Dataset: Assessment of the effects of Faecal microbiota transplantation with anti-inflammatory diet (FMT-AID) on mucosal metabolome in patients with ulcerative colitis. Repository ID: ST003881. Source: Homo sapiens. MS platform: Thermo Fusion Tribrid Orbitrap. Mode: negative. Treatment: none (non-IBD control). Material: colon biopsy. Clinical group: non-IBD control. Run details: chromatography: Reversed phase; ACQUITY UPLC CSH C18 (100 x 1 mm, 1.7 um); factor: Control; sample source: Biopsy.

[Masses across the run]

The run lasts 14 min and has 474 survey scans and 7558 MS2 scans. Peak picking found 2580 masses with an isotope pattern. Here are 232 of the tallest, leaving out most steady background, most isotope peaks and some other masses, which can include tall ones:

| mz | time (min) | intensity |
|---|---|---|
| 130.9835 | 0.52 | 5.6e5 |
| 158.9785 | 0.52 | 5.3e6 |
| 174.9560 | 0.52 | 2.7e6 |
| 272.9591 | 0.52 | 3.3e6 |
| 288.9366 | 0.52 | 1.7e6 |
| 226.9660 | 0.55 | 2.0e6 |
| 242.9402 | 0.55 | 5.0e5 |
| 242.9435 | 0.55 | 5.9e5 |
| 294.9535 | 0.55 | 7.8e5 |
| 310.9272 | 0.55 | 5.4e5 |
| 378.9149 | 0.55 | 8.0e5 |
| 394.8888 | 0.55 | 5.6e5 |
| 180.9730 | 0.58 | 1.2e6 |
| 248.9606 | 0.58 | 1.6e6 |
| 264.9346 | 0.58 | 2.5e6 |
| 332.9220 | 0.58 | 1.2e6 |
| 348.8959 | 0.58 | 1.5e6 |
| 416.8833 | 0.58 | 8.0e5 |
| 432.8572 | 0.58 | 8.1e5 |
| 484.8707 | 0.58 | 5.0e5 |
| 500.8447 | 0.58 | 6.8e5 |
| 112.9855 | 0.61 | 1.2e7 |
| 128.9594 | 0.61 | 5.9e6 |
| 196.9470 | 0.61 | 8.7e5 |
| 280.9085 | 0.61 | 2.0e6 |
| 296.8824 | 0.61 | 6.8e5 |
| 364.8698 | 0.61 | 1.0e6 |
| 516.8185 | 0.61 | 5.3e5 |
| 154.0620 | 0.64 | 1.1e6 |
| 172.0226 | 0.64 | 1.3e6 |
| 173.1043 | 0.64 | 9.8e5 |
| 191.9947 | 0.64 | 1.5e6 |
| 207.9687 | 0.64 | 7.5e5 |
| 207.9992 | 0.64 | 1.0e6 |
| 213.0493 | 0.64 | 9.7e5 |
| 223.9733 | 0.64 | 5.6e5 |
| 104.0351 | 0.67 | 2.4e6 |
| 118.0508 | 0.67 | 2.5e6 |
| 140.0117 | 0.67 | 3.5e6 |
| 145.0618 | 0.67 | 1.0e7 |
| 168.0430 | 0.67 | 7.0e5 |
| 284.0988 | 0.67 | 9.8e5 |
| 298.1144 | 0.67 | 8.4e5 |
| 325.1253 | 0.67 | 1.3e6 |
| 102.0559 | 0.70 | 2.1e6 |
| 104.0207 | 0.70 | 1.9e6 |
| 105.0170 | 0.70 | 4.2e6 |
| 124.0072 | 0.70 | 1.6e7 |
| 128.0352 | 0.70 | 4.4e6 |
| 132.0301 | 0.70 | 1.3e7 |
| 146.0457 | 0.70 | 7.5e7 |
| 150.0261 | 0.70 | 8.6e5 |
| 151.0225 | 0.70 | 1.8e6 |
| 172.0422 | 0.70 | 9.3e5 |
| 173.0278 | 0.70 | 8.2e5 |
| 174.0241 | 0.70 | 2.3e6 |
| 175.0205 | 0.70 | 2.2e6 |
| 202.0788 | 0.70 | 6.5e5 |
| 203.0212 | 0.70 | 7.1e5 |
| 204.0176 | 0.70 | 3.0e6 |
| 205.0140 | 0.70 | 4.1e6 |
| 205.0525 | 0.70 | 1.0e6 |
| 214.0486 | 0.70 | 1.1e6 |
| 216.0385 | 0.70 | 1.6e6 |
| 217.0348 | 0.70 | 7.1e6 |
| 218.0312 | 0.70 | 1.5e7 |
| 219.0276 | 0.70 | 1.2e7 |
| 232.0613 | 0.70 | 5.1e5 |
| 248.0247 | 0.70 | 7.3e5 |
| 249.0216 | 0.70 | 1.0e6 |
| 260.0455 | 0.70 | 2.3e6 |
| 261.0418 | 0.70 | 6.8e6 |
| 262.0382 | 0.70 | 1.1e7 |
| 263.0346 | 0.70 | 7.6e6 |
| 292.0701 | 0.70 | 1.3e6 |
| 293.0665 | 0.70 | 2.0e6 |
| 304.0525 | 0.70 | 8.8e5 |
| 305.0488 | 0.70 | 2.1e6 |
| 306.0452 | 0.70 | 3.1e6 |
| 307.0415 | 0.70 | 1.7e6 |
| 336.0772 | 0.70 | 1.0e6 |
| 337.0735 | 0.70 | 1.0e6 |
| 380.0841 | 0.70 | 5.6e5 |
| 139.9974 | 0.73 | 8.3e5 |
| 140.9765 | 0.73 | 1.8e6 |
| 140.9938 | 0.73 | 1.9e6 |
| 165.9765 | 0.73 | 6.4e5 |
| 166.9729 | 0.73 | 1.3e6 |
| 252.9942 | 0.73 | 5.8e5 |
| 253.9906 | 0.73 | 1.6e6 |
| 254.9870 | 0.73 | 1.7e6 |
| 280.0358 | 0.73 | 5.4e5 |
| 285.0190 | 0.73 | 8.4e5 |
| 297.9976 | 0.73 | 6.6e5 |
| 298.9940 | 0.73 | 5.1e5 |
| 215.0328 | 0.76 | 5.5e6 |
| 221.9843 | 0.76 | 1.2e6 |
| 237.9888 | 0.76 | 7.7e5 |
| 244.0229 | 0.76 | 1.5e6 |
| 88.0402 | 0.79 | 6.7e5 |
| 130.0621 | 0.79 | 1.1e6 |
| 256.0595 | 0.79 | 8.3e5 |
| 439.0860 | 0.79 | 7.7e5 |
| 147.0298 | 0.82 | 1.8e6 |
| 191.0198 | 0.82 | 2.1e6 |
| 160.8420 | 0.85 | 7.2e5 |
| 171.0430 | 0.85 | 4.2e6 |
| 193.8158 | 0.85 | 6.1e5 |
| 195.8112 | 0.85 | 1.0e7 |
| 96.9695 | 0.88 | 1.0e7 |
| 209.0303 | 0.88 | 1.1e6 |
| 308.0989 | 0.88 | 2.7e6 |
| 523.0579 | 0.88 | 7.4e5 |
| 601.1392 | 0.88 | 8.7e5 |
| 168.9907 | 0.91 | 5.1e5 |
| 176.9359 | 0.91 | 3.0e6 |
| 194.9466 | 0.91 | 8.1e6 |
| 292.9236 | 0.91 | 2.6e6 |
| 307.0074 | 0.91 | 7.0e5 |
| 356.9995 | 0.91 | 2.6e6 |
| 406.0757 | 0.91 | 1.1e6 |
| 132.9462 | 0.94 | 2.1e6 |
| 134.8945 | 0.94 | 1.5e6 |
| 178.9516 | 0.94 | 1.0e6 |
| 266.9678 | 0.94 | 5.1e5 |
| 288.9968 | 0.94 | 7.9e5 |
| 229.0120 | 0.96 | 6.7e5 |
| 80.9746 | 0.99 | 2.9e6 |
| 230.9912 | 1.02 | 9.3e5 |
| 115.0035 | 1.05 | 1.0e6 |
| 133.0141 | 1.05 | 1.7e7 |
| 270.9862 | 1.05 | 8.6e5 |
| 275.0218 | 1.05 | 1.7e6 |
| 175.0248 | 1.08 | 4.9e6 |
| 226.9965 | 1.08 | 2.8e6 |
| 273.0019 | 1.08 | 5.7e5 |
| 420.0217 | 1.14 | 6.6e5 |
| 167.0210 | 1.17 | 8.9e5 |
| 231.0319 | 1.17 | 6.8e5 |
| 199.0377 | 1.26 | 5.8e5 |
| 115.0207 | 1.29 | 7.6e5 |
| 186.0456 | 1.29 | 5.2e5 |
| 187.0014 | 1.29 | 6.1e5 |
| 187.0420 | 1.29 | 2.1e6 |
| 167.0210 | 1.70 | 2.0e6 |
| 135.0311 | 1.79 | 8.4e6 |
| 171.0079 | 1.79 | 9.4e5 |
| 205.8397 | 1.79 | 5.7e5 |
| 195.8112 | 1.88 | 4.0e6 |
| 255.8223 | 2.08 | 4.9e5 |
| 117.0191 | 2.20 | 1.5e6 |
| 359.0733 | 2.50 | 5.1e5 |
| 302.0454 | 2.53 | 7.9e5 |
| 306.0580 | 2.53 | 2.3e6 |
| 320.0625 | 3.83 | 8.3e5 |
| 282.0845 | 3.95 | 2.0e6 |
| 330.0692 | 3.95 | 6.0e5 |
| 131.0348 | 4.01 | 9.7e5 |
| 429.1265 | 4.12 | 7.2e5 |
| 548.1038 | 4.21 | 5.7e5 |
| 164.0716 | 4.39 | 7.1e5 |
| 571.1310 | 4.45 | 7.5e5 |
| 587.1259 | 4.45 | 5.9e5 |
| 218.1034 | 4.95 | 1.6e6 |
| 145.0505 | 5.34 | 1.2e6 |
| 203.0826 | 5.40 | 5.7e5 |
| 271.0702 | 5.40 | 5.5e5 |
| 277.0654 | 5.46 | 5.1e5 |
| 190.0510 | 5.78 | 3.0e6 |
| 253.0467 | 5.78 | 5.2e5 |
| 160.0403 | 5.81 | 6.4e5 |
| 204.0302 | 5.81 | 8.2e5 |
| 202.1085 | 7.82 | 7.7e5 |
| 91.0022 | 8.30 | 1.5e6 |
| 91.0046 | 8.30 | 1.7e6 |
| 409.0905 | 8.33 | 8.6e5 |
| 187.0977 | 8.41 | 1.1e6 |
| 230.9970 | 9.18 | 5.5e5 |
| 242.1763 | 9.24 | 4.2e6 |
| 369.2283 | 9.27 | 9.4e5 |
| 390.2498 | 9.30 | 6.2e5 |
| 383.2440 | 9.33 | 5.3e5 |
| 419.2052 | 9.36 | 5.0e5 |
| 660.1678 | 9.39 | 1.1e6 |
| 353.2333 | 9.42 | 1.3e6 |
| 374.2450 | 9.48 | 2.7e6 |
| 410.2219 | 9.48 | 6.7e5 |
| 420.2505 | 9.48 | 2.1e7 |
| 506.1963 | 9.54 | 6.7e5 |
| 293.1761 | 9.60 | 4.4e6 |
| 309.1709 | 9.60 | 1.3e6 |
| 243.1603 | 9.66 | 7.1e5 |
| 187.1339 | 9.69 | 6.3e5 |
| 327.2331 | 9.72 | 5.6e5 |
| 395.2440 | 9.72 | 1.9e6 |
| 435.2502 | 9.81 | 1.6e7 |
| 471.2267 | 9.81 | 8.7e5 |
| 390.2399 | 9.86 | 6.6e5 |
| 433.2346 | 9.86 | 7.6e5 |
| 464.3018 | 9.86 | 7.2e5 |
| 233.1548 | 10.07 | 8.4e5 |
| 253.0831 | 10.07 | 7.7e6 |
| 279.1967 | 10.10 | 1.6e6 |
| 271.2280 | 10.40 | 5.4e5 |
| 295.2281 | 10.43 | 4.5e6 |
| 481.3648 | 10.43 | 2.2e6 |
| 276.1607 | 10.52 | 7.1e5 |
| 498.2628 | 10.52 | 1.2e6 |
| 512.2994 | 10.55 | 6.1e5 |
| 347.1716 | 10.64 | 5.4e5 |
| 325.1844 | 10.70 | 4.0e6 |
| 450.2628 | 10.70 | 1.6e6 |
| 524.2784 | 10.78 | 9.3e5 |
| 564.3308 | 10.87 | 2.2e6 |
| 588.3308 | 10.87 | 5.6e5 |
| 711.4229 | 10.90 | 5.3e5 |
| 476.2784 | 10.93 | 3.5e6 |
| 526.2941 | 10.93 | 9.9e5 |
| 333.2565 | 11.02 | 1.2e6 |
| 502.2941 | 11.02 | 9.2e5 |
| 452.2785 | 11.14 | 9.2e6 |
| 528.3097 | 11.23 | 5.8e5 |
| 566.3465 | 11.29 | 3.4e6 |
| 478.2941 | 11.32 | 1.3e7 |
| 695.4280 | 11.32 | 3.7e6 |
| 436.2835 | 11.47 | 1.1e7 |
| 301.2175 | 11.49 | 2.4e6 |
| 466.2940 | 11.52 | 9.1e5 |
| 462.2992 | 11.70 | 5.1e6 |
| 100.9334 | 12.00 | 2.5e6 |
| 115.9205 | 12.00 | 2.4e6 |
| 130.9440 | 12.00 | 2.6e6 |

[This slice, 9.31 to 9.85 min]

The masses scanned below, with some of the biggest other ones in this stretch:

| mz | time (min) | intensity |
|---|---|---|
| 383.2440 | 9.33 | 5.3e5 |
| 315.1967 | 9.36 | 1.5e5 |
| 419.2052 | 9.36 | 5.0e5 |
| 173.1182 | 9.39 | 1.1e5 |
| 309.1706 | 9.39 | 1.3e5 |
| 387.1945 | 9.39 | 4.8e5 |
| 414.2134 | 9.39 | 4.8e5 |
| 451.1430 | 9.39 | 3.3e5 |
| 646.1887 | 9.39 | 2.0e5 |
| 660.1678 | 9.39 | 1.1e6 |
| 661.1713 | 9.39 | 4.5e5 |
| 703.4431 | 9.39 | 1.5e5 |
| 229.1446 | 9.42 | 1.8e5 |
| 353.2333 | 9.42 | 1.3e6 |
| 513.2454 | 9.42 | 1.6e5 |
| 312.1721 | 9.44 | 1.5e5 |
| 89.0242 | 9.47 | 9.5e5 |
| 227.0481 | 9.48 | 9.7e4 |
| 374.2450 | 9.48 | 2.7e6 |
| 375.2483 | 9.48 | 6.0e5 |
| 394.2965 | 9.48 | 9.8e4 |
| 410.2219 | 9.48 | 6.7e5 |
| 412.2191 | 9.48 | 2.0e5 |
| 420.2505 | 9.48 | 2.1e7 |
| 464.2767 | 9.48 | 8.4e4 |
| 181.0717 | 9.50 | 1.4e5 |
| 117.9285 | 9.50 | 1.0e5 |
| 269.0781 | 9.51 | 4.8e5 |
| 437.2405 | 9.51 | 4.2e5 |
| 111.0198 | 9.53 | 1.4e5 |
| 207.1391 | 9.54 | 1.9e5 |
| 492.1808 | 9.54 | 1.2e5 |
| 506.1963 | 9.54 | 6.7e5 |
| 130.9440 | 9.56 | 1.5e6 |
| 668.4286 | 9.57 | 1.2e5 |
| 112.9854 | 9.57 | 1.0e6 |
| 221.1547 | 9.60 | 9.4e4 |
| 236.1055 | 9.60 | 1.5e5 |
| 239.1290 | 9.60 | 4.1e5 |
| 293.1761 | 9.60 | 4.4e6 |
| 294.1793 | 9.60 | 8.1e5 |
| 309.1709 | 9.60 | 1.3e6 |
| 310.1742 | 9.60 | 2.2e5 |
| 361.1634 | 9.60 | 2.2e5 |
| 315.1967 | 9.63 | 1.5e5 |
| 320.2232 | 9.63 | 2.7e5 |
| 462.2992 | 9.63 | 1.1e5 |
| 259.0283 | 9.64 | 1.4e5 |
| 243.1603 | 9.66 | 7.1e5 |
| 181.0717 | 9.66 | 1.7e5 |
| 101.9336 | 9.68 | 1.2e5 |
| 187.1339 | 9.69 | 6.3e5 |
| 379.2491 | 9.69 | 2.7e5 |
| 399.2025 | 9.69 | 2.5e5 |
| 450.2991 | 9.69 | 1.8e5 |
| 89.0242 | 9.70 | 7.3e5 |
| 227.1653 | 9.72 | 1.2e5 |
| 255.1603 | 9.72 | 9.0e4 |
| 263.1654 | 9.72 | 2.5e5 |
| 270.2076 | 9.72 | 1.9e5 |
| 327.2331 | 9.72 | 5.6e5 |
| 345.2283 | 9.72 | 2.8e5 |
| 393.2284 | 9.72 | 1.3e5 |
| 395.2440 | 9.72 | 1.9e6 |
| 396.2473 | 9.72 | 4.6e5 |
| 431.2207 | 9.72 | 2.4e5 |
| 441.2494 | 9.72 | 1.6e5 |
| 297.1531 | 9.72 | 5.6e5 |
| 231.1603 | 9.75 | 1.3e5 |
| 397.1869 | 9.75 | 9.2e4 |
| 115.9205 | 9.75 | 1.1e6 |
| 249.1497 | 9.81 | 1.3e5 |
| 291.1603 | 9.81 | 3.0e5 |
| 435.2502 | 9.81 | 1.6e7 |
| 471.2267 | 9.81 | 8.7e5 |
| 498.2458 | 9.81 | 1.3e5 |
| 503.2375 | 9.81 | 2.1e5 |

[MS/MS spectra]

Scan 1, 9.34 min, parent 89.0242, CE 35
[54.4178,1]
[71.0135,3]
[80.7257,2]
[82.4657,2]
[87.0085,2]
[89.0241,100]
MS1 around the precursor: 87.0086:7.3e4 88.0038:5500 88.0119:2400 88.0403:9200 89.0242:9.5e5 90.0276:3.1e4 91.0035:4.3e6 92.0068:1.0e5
Likely formula C3H6O3 ([M-H]-, ion C3H5O3-).

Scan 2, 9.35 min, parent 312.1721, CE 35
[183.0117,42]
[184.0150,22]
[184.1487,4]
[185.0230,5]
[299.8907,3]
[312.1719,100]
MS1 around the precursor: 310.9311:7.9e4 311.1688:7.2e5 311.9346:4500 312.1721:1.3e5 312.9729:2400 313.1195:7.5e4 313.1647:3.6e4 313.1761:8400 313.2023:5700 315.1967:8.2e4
Likely formula C17H28O3S ([M-H]-, ion C17H27O3S-). What was isolated is the M+1 isotope of that ion. Estimated probability 0.93.

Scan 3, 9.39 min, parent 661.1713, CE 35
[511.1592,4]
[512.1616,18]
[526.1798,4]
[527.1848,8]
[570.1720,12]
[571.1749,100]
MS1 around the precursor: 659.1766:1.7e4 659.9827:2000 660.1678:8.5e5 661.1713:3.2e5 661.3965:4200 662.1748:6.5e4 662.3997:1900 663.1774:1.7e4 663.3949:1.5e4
Candidate ion formulas, none certain: C22H37N4O15S2- 0.21. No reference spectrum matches.

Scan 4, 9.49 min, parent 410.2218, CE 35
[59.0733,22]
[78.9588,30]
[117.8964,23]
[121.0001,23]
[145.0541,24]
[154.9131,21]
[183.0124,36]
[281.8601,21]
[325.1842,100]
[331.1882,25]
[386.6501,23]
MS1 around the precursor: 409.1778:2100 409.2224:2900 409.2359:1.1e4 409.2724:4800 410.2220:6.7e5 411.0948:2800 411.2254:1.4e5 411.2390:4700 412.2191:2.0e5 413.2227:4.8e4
Best ion formula, uncertain: C21H33ClN3O3-. Another ion of the same compound would help confirm this.

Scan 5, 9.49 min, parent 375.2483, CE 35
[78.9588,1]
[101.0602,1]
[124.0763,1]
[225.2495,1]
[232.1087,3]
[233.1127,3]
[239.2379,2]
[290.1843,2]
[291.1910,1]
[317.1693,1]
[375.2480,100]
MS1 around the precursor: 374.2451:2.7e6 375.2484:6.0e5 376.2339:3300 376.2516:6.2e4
Best ion formula, uncertain: C21H32N3O3-. What was isolated is the M+1 isotope of that ion.

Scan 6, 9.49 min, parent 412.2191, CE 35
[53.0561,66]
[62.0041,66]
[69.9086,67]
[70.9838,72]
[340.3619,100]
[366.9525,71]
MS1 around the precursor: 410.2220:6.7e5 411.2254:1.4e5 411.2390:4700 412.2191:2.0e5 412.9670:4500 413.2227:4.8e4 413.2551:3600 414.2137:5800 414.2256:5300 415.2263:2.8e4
Best ion formula, uncertain: C21H33ClN3O3-. What was isolated is the M+2 isotope of that ion.

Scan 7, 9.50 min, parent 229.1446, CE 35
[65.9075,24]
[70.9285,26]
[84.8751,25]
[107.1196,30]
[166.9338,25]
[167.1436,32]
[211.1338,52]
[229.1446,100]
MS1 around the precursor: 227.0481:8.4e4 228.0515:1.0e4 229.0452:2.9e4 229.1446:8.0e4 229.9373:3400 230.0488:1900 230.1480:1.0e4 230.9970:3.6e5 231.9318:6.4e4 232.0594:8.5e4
[M-H]- of C12H22O4; a weak lead is Dodecanedioic acid, O=C(O)CCCCCCCCCCC(=O)O or something close to it.

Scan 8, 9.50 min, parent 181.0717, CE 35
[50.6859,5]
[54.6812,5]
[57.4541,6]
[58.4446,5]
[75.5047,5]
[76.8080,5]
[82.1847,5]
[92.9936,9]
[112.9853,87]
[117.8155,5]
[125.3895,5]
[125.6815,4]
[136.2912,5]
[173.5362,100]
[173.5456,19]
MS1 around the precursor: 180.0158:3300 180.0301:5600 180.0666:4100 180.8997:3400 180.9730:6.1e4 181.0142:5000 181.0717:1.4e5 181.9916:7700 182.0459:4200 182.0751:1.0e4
Best ion formula, uncertain: C6H13O6-. A better scan would help confirm this. Some main peaks are unassigned, so the spectrum may be mixed.

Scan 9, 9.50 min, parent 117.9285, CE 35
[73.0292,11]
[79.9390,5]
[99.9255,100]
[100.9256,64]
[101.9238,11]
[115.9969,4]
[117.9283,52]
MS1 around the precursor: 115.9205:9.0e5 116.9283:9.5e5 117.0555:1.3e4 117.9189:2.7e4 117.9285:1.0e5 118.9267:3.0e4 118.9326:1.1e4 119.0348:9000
Reads as inorganic or metal-containing ion. Estimated probability 0.80.

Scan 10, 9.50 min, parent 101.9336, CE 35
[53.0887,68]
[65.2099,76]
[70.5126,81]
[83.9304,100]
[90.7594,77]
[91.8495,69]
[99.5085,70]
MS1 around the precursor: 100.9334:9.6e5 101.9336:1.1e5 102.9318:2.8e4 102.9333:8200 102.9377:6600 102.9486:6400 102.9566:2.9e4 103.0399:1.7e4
Reads as inorganic or metal-containing ion. A better scan would help confirm this. Estimated probability 0.78.

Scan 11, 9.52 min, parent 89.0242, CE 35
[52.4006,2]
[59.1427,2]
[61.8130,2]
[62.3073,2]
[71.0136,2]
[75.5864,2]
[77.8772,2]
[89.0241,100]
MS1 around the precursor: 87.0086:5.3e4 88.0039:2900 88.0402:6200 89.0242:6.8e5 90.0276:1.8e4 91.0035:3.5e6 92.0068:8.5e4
The ion is C3H5O3-. A better scan would help confirm this.

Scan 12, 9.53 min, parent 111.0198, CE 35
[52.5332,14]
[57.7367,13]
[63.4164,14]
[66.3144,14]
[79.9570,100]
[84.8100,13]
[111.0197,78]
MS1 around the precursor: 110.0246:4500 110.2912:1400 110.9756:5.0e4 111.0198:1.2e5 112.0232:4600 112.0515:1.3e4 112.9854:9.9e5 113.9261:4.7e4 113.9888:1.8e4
Reads as inorganic or metal-containing ion. A better scan would help confirm this. Estimated probability 0.78.

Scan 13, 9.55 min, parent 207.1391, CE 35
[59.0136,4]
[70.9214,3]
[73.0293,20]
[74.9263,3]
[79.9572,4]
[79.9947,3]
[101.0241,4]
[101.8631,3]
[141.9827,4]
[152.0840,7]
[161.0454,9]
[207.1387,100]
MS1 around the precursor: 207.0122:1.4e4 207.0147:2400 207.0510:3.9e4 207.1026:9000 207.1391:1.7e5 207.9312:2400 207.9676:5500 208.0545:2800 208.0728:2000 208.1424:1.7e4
Likely formula C13H20O2 ([M-H]-, ion C13H19O2-).

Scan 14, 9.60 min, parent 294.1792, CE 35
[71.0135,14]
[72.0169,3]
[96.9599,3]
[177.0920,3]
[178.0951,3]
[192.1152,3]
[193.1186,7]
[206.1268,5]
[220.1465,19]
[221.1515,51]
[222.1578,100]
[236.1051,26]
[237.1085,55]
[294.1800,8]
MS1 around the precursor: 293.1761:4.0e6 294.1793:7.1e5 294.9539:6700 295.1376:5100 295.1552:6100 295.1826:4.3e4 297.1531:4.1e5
The ion is C17H25O4-. What was isolated is the M+1 isotope of that ion.

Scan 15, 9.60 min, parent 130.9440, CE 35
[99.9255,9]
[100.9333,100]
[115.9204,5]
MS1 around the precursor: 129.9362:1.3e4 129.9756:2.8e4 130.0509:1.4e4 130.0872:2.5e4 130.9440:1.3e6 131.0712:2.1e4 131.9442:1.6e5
Reads as inorganic or metal-containing ion. Estimated probability 0.80.

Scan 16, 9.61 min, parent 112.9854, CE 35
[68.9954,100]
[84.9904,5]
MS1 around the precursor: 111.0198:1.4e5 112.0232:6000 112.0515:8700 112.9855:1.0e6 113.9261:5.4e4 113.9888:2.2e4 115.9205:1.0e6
[M-H]- of C2HF3O2, probably Trifluoroacetic acid, O=C(O)C(F)(F)F. Estimated probability 0.81. Class: Carboxylic acids and derivatives.
Peaks: 84.9904 = CF3O- (loss of CO) | 68.9954 = CF3- (loss of CO2)
Structure candidates for C2HF3O2 [M-H]-, most likely first: Trifluoroacetic acid, O=C(O)C(F)(F)F (81%) | other (19%)

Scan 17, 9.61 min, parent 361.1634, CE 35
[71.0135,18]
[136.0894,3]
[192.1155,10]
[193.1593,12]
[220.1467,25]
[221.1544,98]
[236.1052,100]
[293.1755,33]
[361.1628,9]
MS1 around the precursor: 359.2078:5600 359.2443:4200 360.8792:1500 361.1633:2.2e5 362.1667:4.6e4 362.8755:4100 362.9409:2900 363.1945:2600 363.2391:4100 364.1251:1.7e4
Tentatively CC(C)(C)C1=CC(O)(CCC(=O)O)C=C(C(C)(C)C)C1=O (C17H26O4, [M-H+HCOONa]-). Another ion of the same compound would help confirm this. Estimated probability 0.64.
Peaks: 361.1628 = C18H26NaO6- precursor | 293.1755 = C17H25O4- (loss of CHNaO2) | 236.1052 = C13H16O4-• | 221.1544 = C14H21O2- | 220.1467 = C14H20O2-• | 193.1593 = C13H21O- | 71.0135 = C3H3O2-

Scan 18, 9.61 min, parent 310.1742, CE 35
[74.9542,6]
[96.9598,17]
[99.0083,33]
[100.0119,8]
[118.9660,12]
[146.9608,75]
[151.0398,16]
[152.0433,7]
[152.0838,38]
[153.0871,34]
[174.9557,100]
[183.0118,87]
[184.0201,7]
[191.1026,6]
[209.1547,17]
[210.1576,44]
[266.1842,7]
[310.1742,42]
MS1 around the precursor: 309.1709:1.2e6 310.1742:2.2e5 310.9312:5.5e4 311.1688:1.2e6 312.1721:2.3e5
The ion is C17H25O5-. What was isolated is the M+1 isotope of that ion.

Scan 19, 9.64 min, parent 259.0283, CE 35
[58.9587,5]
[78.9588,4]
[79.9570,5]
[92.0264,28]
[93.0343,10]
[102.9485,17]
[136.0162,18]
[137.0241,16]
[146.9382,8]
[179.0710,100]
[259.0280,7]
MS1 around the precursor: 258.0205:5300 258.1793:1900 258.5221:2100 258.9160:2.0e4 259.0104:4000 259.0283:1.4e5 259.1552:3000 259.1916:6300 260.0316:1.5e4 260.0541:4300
[M-H]- of C10H12O6S, probably propyl 4-hydroxybenzoate sulfate, CCCOC(=O)c1ccc(OS(=O)(=O)O)cc1. Estimated probability 0.76.
Peaks: 259.0280 = C10H11O6S- precursor | 179.0710 = C10H11O3- (*Oc1ccc(C(=O)OCCC)cc1) | 137.0241 = C7H5O3- | 136.0162 = C7H4O3-• | 93.0343 = C6H5O- | 92.0264 = C6H4O-•
Structure candidates for C10H12O6S [M-H]-, most likely first: propyl 4-hydroxybenzoate sulfate, CCCOC(=O)c1ccc(OS(=O)(=O)O)cc1 (76%) | other (24%)

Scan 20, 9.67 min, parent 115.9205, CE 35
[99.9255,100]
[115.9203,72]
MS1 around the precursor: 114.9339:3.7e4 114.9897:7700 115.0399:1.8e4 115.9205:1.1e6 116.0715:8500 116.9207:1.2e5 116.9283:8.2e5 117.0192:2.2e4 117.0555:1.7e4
Reads as inorganic or metal-containing ion. Estimated probability 0.65.

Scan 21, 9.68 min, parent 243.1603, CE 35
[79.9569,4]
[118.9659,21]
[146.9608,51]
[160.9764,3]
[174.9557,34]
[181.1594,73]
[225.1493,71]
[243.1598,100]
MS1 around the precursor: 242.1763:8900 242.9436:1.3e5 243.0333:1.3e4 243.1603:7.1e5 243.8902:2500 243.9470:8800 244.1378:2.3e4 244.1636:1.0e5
Likely Brassylic acid, O=C(O)CCCCCCCCCCCC(=O)O or a close isomer (C13H24O4, [M-H]-). Estimated probability 0.76. Class: Fatty Acyls.
Peaks: 243.1598 = C13H23O4- precursor | 225.1493 = C13H21O3- (loss of H2O) | 181.1594 = C12H21O- (loss of CH2O3)

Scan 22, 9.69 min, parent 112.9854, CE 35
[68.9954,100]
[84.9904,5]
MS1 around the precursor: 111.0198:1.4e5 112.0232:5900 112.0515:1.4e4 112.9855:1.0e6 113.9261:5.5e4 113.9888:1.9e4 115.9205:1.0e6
[M-H]- of C2HF3O2, probably Trifluoroacetic acid, O=C(O)C(F)(F)F. Estimated probability 0.81. Class: Carboxylic acids and derivatives.
Peaks: 84.9904 = CF3O- (loss of CO) | 68.9954 = CF3- (loss of CO2)
Structure candidates for C2HF3O2 [M-H]-, most likely first: Trifluoroacetic acid, O=C(O)C(F)(F)F (81%) | other (19%)

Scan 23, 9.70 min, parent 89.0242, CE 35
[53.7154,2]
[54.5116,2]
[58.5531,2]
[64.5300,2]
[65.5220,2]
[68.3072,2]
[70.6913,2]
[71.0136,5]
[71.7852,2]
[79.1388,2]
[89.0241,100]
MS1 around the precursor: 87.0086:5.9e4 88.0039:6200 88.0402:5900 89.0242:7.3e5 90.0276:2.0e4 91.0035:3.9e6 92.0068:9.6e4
The ion is C3H5O3-. A better scan would help confirm this.

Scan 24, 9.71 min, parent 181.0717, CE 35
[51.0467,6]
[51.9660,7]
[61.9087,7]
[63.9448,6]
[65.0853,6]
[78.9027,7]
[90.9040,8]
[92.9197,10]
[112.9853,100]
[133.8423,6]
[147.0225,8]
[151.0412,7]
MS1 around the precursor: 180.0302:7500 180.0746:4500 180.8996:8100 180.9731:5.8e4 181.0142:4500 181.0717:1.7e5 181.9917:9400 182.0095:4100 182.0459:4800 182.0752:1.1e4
Best ion formula, uncertain: C6H13O6-. A better scan would help confirm this. Some main peaks are unassigned, so the spectrum may be mixed.

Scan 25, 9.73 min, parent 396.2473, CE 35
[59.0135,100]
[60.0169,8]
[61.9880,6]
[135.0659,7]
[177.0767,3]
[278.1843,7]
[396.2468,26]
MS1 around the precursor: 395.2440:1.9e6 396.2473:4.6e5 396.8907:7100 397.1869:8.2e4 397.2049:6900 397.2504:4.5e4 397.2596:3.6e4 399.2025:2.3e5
Tentatively CC(C)(C)c1cc(CCC(=O)OCC(CO)(CO)CO)cc(C(C)(C)C)c1O (C22H36O6, [M-H]-). What was isolated is the M+1 isotope of that ion. Estimated probability 0.68.

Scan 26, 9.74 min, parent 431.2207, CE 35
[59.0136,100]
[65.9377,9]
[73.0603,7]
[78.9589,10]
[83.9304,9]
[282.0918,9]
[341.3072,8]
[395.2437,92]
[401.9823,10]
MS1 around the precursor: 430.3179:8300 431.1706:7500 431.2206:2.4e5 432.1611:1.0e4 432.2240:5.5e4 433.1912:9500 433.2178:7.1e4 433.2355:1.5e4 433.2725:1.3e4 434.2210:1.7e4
Best ion formula, uncertain: C22H36ClO6-. Estimated probability 0.81.
Peaks: 395.2437 = C22H35O6- (loss of HCl) | 78.9589 = CClO2- | 59.0136 = C2H3O2-

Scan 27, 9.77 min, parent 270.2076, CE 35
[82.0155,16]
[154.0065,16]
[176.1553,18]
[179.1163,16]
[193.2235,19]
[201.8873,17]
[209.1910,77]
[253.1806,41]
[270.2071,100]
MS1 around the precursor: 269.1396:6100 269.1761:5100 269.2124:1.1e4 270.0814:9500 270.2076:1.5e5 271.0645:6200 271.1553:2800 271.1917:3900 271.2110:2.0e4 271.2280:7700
Best ion formula, uncertain: C15H28NO3-. Estimated probability 0.89.
Peaks: 270.2071 = C15H28NO3- precursor | 253.1806 = C15H25O3- (loss of NH3) | 209.1910 = C14H25O- (loss of CH3NO2)

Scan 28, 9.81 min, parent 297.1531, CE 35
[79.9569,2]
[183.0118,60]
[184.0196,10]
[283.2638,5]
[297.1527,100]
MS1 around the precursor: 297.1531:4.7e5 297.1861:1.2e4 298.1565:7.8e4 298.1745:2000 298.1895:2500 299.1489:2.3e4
Likely formula C16H26O3S ([M-H]-, ion C16H25O3S-). Estimated probability 0.99. Class: Benzene and substituted derivatives.
Peaks: 297.1527 = C16H25O3S- precursor | 184.0196 = C8H8O3S-• | 183.0118 = C8H7O3S-
Structure candidates for C16H26O3S [M-H]-, most likely first: 4-decan-3-ylbenzenesulfonic acid, CCCCCCCC(CC)c1ccc(S(=O)(=O)O)cc1 (19%) | 4-decan-2-ylbenzenesulfonic acid, CCCCCCCCC(C)c1ccc(S(=O)(=O)O)cc1 (7%) | 4-decylbenzenesulfonic acid, CCCCCCCCCCc1ccc(S(=O)(=O)O)cc1 (5%) | 4-decan-5-ylbenzenesulfonic acid, CCCCCC(CCCC)c1ccc(S(=O)(=O)O)cc1 (4%) | C10-LAS, CCCCCCC(CCC)c1ccc(S(=O)(=O)O)cc1 (4%) | other (61%)

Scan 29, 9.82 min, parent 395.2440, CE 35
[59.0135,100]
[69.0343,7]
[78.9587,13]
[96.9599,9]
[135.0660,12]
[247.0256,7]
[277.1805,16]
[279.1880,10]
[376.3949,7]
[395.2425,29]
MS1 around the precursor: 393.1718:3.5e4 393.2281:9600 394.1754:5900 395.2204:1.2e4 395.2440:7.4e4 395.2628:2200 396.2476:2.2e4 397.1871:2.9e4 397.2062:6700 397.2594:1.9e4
Appears at about the same time as scan 26, and the two masses fit one molecule, C22H36O6, as [M+Cl]- there and [M-H]- here. The ion is then C22H35O6-.
Peaks: 395.2425 = C22H35O6- precursor | 277.1805 = C17H25O3- | 135.0660 = C5H11O4- | 69.0343 = C4H5O- | 59.0135 = C2H3O2-

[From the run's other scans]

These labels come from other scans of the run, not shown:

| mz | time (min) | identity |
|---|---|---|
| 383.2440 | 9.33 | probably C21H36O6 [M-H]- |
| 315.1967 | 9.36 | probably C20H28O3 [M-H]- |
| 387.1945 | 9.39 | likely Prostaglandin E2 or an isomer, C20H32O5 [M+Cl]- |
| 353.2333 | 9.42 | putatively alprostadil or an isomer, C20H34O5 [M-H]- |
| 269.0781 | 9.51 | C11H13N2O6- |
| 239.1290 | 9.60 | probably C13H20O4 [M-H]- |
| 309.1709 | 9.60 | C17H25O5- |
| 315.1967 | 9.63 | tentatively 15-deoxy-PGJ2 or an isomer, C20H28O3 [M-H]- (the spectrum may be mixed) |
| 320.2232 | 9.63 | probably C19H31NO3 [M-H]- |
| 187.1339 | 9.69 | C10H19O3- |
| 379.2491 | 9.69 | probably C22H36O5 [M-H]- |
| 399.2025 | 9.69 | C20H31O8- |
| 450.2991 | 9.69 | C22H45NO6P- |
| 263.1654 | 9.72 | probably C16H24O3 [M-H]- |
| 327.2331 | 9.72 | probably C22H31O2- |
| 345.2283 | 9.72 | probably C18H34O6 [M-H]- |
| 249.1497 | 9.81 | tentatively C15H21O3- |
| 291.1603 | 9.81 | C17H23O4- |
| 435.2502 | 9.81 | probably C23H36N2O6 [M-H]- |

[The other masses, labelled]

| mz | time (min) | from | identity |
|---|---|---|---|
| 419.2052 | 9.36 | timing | probably [M-H+HCOONa]- of the molecule that gives 387.1945 (likely Prostaglandin E2 or an isomer) |
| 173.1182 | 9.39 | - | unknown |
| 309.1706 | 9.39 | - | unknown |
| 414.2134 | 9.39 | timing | probably [M+NO3]- of the molecule that gives 387.1945 (likely Prostaglandin E2 or an isomer) |
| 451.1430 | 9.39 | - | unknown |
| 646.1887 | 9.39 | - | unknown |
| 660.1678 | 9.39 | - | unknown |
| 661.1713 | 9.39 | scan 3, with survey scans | probably an isotope peak of 660.1678 |
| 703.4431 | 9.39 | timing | probably [2M-H]- of the molecule that gives 387.1945 (likely Prostaglandin E2 or an isomer) |
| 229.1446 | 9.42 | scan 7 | tentatively Dodecanedioic acid or an isomer, C12H22O4 [M-H]- |
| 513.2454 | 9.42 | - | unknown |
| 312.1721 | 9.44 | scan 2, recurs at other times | perhaps an isotope peak of C17H27O3S- (perhaps background, or a peak's tail) |
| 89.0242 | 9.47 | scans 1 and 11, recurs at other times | probably C3H6O3 [M-H]- (perhaps background, or a peak's tail) |
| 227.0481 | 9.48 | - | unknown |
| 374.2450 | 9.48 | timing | probably [M-H]- of the molecule that gives 410.2219 (tentatively C21H33N3O3) |
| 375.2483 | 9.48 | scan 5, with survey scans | probably an isotope peak of 374.2450 |
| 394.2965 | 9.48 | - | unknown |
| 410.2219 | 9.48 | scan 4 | tentatively C21H33ClN3O3-, which with 374.2450, 420.2505 and 437.2405 fits [M+Cl]- of C21H33N3O3 |
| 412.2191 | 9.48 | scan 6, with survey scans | probably an isotope peak of 410.2219 |
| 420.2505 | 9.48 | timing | probably [M+HCOO]- of the molecule that gives 410.2219 (tentatively C21H33N3O3) |
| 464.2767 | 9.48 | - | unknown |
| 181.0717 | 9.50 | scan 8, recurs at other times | tentatively C6H13O6- (the spectrum may be mixed) (perhaps background, or a peak's tail) |
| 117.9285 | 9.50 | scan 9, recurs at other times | probably an inorganic or metal-containing ion (perhaps background, or a peak's tail) |
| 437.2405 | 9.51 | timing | probably [M+NO3]- of the molecule that gives 410.2219 (tentatively C21H33N3O3) |
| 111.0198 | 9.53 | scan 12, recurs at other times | probably an inorganic or metal-containing ion (perhaps background, or a peak's tail) |
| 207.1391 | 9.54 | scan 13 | probably C13H20O2 [M-H]- |
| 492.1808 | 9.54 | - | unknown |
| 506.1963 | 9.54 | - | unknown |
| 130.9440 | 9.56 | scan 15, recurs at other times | probably an inorganic or metal-containing ion (perhaps background, or a peak's tail) |
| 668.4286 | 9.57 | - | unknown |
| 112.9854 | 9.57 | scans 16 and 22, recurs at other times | likely Trifluoroacetic acid, C2HF3O2 [M-H]-, usually a lab contaminant (perhaps background, or a peak's tail) |
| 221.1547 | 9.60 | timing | probably an in-source fragment of the molecule that gives 361.1634 (tentatively CC(C)(C)C1=CC(O)(CCC(=O)O)C=C(C(C)(C)C)C1=O), usually a lab contaminant |
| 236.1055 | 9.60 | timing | probably an in-source fragment of the molecule that gives 361.1634 (tentatively CC(C)(C)C1=CC(O)(CCC(=O)O)C=C(C(C)(C)C)C1=O), usually a lab contaminant |
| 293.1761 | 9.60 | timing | probably [M-H]- of the molecule that gives 361.1634 (tentatively CC(C)(C)C1=CC(O)(CCC(=O)O)C=C(C(C)(C)C)C1=O), usually a lab contaminant |
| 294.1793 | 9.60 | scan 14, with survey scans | probably an isotope peak of 293.1761 |
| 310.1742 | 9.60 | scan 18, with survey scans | probably an isotope peak of 309.1709 |
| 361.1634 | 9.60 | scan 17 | tentatively CC(C)(C)C1=CC(O)(CCC(=O)O)C=C(C(C)(C)C)C1=O, C17H26O4 [M-H+HCOONa]-, usually a lab contaminant |
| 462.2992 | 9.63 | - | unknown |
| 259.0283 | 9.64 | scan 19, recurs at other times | likely propyl 4-hydroxybenzoate sulfate, C10H12O6S [M-H]- (perhaps background, or a peak's tail) |
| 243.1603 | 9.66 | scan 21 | likely Brassylic acid or an isomer, C13H24O4 [M-H]-, usually a lab contaminant |
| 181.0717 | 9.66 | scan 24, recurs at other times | tentatively C6H13O6- (the spectrum may be mixed) (perhaps background, or a peak's tail) |
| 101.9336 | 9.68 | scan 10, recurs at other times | probably an inorganic or metal-containing ion (perhaps background, or a peak's tail) |
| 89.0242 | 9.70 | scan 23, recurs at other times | probably C3H5O3- (perhaps background, or a peak's tail) |
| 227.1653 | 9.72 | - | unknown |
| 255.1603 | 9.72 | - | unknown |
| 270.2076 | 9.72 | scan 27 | tentatively C15H28NO3- |
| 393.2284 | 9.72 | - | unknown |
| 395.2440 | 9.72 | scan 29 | C22H35O6-, which with 441.2494 and 431.2207 fits [M-H]- of C22H36O6 |
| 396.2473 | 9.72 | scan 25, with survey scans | probably an isotope peak of 395.2440 |
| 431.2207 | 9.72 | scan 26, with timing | probably [M+Cl]- of the molecule that gives 395.2440 (C22H36O6) |
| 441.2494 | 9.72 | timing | probably [M+HCOO]- of the molecule that gives 395.2440 (C22H36O6) |
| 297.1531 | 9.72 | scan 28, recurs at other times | probably C16H26O3S [M-H]- (perhaps background, or a peak's tail) |
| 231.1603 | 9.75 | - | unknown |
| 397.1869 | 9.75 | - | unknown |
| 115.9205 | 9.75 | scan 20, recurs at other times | probably an inorganic or metal-containing ion (perhaps background, or a peak's tail) |
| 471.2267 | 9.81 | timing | probably [M+Cl]- of the molecule that gives 435.2502 (C23H36N2O6) |
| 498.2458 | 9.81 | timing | probably [M+NO3]- of the molecule that gives 435.2502 (C23H36N2O6) |
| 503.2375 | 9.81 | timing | probably [M-H+HCOONa]- of the molecule that gives 435.2502 (C23H36N2O6) |

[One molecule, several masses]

- At 9.39 min, 4 masses probably come from one molecule, likely Prostaglandin E2 or an isomer (C20H32O5): 387.1945 [M+Cl]-, 414.2134 [M+NO3]-, 419.2052 [M-H+HCOONa]- and 703.4431 [2M-H]-.
- At 9.48 min, 4 masses probably come from one molecule, C21H33N3O3: 410.2219 [M+Cl]-, 374.2450 [M-H]-, 420.2505 [M+HCOO]- and 437.2405 [M+NO3]-.
- At 9.60 min, 4 masses probably come from one molecule, tentatively CC(C)(C)C1=CC(O)(CCC(=O)O)C=C(C(C)(C)C)C1=O (C17H26O4), usually a lab contaminant: 361.1634 [M-H+HCOONa]-, 293.1761 [M-H]-, 221.1547 fragment and 236.1055 fragment.
- At 9.72 min, 3 masses probably come from one molecule, C22H36O6: 395.2440 [M-H]-, 441.2494 [M+HCOO]- and 431.2207 [M+Cl]-.
- At 9.81 min, 4 masses probably come from one molecule, C23H36N2O6: 435.2502 [M-H]-, 471.2267 [M+Cl]-, 498.2458 [M+NO3]- and 503.2375 [M-H+HCOONa]-.